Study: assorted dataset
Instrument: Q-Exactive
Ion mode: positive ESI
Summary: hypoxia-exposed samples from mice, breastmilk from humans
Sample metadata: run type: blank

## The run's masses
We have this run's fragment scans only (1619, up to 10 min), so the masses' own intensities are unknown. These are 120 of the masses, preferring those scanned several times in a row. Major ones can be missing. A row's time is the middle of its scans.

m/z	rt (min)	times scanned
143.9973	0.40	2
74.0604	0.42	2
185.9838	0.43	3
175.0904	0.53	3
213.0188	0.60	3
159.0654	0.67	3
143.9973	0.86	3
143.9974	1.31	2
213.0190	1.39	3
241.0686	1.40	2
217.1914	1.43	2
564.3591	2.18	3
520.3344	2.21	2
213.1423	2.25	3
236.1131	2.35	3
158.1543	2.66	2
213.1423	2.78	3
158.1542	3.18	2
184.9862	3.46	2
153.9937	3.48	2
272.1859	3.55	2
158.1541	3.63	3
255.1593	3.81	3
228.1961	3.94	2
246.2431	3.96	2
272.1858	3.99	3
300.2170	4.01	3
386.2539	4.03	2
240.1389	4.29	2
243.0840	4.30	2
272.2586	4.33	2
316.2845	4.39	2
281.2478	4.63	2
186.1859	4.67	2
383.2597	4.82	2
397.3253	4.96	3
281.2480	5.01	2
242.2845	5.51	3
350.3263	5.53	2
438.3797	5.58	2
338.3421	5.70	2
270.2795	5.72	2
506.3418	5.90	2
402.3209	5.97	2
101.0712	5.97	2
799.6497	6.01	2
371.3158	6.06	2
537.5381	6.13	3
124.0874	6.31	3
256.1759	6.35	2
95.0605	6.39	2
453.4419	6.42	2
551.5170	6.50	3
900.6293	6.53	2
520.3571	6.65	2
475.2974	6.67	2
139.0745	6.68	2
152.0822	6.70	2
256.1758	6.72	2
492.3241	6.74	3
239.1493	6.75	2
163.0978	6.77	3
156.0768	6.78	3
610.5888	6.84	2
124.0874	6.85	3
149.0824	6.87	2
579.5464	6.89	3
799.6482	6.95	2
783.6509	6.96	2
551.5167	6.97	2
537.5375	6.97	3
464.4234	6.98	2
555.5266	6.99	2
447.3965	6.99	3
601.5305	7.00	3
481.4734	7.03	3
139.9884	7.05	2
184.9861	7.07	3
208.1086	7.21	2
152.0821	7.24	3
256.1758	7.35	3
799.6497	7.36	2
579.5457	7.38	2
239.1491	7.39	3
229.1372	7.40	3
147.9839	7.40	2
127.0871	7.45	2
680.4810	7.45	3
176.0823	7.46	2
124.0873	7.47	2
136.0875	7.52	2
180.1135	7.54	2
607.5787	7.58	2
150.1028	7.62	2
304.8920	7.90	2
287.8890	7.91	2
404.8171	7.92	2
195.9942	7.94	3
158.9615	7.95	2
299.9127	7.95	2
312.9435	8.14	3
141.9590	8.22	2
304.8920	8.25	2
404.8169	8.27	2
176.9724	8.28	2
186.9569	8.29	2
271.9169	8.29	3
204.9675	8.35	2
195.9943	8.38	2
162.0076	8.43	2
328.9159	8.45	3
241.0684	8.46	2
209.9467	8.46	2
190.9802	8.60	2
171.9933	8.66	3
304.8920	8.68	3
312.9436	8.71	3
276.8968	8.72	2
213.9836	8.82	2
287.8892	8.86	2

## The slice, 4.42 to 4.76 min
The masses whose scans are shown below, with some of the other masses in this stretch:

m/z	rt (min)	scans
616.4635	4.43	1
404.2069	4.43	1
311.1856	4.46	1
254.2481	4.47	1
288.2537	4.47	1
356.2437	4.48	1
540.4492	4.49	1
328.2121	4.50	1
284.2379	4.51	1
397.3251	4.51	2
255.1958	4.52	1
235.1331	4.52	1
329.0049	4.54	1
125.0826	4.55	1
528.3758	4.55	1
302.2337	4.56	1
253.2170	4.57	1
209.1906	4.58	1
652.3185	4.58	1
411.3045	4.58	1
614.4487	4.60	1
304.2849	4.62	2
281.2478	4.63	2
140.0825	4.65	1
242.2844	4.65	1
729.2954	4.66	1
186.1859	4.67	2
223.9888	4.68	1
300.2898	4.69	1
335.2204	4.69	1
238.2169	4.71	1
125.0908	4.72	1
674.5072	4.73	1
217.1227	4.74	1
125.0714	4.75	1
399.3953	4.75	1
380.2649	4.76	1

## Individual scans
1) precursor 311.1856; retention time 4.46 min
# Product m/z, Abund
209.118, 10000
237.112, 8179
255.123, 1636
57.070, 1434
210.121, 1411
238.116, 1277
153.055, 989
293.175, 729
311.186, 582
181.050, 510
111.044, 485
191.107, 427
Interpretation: Losses from the precursor: C4H8 to 255.123. Tentative composition C17H27O5+.

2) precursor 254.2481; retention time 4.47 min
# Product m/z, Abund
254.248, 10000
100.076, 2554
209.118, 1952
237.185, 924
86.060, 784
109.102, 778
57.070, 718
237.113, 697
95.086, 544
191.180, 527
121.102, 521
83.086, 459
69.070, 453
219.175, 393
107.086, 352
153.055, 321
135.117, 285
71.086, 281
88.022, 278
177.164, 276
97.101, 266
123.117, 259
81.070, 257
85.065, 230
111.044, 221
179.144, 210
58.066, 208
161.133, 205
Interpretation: Tentative composition C16H32NO+.

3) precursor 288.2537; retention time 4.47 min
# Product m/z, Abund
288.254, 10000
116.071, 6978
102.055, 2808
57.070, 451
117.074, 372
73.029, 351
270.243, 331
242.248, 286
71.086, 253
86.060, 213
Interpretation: Composition C16H34NO3+; not identified further.

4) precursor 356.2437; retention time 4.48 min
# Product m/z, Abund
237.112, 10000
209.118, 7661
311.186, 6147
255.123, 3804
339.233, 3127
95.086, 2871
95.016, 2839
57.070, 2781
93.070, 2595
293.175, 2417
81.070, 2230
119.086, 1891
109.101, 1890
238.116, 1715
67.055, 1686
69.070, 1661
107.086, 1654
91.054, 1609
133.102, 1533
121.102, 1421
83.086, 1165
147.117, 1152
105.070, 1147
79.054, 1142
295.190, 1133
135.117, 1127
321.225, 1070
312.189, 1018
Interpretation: Losses from the precursor: C2H7N to 311.186. Tentative composition C19H34NO5+.

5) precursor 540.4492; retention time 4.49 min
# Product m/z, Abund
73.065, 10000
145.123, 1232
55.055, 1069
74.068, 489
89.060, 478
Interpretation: Ion C28H62NO8+, likely [M+NH4]+ of C28H58O8; structure open. Likely class: Organooxygen compounds.
Possible structures for C28H58O8 [M+NH4]+ (probability):
- Poly THF n7, OCCCCOCCCCOCCCCOCCCCOCCCCOCCCCOCCCCO, p=0.48
- not listed, p=0.52

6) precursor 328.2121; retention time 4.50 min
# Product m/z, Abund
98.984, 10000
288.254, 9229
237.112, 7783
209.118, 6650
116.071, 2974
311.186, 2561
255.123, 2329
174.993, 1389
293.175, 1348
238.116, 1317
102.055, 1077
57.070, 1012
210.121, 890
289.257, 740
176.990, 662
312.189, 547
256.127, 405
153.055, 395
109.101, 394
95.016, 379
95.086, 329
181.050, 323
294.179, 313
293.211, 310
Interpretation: Losses from the precursor: NH3 to 311.186, H2O + NH3 to 293.175. Tentative composition C17H30NO5+. Much of the strong signal is not assigned to this ion.

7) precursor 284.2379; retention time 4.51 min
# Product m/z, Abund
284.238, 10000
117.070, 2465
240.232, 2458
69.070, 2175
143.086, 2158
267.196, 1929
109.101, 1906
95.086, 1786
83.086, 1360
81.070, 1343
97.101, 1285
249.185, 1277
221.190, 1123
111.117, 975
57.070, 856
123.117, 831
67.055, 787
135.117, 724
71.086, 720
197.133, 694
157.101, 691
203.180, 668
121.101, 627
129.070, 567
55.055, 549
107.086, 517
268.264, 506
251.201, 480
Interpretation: Ion C20H30N+, likely [M+H]+ of C20H29N; structure open. A better scan would help confirm this.
Possible structures for C20H29N [M+H]+ (probability):
- CN(C)CCC=C1c2ccccc2CCC2CCCCC12, p=0.23
- not listed, p=0.77

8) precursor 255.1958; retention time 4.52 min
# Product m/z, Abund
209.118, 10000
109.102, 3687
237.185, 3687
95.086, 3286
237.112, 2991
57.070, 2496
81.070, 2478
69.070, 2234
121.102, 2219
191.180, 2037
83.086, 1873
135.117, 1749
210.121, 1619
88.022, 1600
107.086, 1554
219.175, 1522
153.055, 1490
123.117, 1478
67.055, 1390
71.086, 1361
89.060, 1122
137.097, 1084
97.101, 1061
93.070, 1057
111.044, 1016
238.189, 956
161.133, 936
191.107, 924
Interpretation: Losses from the precursor: H2O to 237.185, 2 H2O to 219.175, CH2O2 + H2O to 191.180. Composition C15H27O3+; not identified further.

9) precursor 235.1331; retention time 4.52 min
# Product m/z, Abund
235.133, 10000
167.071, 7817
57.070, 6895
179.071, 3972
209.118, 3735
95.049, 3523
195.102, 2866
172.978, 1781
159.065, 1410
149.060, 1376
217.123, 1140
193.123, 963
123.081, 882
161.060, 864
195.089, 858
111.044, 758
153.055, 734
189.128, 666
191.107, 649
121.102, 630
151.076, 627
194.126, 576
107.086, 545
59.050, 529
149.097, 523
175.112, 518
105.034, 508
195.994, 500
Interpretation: Composition C14H19O3+; not identified further.

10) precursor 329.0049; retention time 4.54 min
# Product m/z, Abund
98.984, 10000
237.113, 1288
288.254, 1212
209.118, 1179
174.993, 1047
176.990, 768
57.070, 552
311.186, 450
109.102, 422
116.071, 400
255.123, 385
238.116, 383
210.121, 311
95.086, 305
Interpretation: Low-mass fragments fit 57.070 C4H9+. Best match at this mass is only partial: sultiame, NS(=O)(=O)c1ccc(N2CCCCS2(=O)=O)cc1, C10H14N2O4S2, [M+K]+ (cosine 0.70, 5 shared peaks).

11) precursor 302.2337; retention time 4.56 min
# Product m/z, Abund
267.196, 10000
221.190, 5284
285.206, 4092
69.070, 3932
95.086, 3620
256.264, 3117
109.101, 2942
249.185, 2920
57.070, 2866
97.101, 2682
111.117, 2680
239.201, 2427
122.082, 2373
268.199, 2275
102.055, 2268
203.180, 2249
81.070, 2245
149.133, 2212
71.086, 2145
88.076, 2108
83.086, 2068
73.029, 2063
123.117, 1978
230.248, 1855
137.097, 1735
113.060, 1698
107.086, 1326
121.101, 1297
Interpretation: Composition C16H32NO4+; not identified further.

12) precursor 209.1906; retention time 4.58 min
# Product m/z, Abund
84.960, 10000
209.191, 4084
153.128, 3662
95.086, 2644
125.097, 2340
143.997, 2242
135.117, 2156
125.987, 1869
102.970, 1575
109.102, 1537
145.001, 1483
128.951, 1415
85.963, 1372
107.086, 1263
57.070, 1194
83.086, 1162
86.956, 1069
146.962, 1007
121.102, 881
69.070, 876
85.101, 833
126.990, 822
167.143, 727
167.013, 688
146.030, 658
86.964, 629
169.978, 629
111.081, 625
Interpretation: Losses from the precursor: C4H8 to 153.128. Composition C14H25O+; not identified further.

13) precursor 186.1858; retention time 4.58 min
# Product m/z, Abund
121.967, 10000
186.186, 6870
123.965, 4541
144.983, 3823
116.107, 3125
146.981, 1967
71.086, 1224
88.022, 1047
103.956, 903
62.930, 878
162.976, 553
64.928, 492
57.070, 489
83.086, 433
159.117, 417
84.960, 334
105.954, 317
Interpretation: Ion C11H24NO+, likely [M+H]+ of C11H23NO; structure open. Much of the strong signal is not assigned to this ion.

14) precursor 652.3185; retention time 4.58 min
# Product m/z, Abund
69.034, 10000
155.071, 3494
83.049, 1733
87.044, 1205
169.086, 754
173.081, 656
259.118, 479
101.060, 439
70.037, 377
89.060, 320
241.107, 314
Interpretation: Ion C29H50NO15+, likely [M+NH4]+ of C29H46O15; structure open.
Possible structures for C29H46O15 [M+NH4]+ (probability):
- COC(=O)CC(C)OC(=O)CC(C)OC(=O)CC(C)OC(=O)CC(C)OC(=O)CC(C)OC(=O)CC(C)OC(=O)CC(C)O (in silico), p=0.17
- not listed, p=0.83

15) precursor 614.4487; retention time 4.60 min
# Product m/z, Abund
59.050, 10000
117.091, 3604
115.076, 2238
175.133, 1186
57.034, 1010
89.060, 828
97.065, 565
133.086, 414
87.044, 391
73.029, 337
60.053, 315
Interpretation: Ion C30H64NO11+, likely [M+NH4]+ of C30H60O11; structure open.
Possible structures for C30H60O11 [M+NH4]+ (probability):
- CC(O)COC(C)COC(C)COC(C)COC(C)COC(C)COC(C)COC(C)COC(C)COCC1CO1 (in silico), p=0.16
- CC(CO)OCC(C)OCC(C)OCC(C)OCC(C)OCC(C)OCC(C)OCC(C)OCC(C)OCC1CO1 (in silico), p=0.06
- not listed, p=0.78

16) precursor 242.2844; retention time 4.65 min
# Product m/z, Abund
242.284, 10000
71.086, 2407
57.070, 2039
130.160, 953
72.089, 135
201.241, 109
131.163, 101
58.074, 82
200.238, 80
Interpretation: Composition C16H36N+; not identified further. Likely class: Organonitrogen compounds.

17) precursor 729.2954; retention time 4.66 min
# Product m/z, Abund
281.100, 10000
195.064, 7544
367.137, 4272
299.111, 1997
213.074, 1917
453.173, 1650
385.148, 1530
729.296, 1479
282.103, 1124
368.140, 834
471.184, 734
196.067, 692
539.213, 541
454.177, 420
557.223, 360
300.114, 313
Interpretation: Ion C32H50NaO17+, likely [M+Na]+ of C32H50O17; structure open. Likely class: Carboxylic acids and derivatives.
Possible structures for C32H50O17 [M+Na]+ (probability):
- CC(O)CC(=O)OC(C)CC(=O)OC(C)CC(=O)OC(C)CC(=O)OC(C)CC(=O)OC(C)CC(=O)OC(C)CC(=O)OC(C)CC(=O)O (in silico), p=0.23
- not listed, p=0.77

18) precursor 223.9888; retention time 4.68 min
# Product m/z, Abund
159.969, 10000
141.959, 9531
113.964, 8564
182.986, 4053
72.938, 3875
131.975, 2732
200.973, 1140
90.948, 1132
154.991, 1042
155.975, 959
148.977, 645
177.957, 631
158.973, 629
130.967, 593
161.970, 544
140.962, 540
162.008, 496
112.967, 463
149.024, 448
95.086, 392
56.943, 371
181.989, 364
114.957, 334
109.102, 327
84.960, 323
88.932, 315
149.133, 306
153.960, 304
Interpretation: Likely inorganic or metal-containing ion.

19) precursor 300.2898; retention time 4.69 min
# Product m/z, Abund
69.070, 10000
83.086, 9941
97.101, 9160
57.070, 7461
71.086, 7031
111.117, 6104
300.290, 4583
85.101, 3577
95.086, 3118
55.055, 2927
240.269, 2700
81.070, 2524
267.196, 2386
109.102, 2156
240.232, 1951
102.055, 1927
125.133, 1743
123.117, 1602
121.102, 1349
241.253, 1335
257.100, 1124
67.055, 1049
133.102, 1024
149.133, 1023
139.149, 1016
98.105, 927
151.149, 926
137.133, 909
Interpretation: Composition C18H38NO2+; not identified further.

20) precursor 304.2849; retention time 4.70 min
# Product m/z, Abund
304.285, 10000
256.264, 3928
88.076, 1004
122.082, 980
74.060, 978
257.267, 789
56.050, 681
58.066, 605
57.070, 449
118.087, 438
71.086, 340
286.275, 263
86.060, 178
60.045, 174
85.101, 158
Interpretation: Composition C17H38NO3+; not identified further. Likely class: Organonitrogen compounds.

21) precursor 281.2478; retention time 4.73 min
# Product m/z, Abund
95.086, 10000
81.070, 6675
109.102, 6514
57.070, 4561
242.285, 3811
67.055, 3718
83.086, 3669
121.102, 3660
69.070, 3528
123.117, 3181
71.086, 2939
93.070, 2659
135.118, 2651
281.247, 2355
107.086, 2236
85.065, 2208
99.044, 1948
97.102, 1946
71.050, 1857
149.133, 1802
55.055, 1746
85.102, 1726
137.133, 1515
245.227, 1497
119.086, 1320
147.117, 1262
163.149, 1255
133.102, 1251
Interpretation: Composition C18H33O2+; not identified further.

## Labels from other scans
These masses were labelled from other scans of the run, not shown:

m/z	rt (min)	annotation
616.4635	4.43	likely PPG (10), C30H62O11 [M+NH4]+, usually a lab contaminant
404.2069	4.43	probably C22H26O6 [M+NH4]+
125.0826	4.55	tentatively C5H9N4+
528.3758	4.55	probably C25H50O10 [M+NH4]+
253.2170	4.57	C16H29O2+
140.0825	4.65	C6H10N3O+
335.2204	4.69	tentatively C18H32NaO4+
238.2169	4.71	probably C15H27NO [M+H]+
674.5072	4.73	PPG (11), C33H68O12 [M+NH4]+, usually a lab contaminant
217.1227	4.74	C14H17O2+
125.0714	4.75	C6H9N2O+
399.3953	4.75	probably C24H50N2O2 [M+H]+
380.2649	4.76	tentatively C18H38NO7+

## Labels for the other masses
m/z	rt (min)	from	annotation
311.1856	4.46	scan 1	tentatively C17H27O5+
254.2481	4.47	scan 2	tentatively C16H32NO+
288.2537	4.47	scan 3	C16H34NO3+
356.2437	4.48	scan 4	tentatively C19H34NO5+
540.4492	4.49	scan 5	probably C28H58O8 [M+NH4]+
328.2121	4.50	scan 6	tentatively C17H30NO5+ (the spectrum may be mixed)
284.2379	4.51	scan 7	probably C20H29N [M+H]+
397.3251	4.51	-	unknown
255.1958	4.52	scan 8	C15H27O3+
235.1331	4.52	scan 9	C14H19O3+
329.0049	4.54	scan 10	unknown
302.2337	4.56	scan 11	C16H32NO4+
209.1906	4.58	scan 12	probably C14H25O+
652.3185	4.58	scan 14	probably C29H46O15 [M+NH4]+
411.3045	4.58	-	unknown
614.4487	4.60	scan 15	probably C30H60O11 [M+NH4]+
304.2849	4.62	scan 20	C17H38NO3+
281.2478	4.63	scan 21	C18H33O2+
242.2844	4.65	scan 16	C16H36N+
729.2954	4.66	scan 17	probably C32H50O17 [M+Na]+
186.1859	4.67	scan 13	probably C11H23NO [M+H]+ (the spectrum may be mixed)
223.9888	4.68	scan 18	probably an inorganic or metal-containing ion
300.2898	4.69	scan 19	C18H38NO2+
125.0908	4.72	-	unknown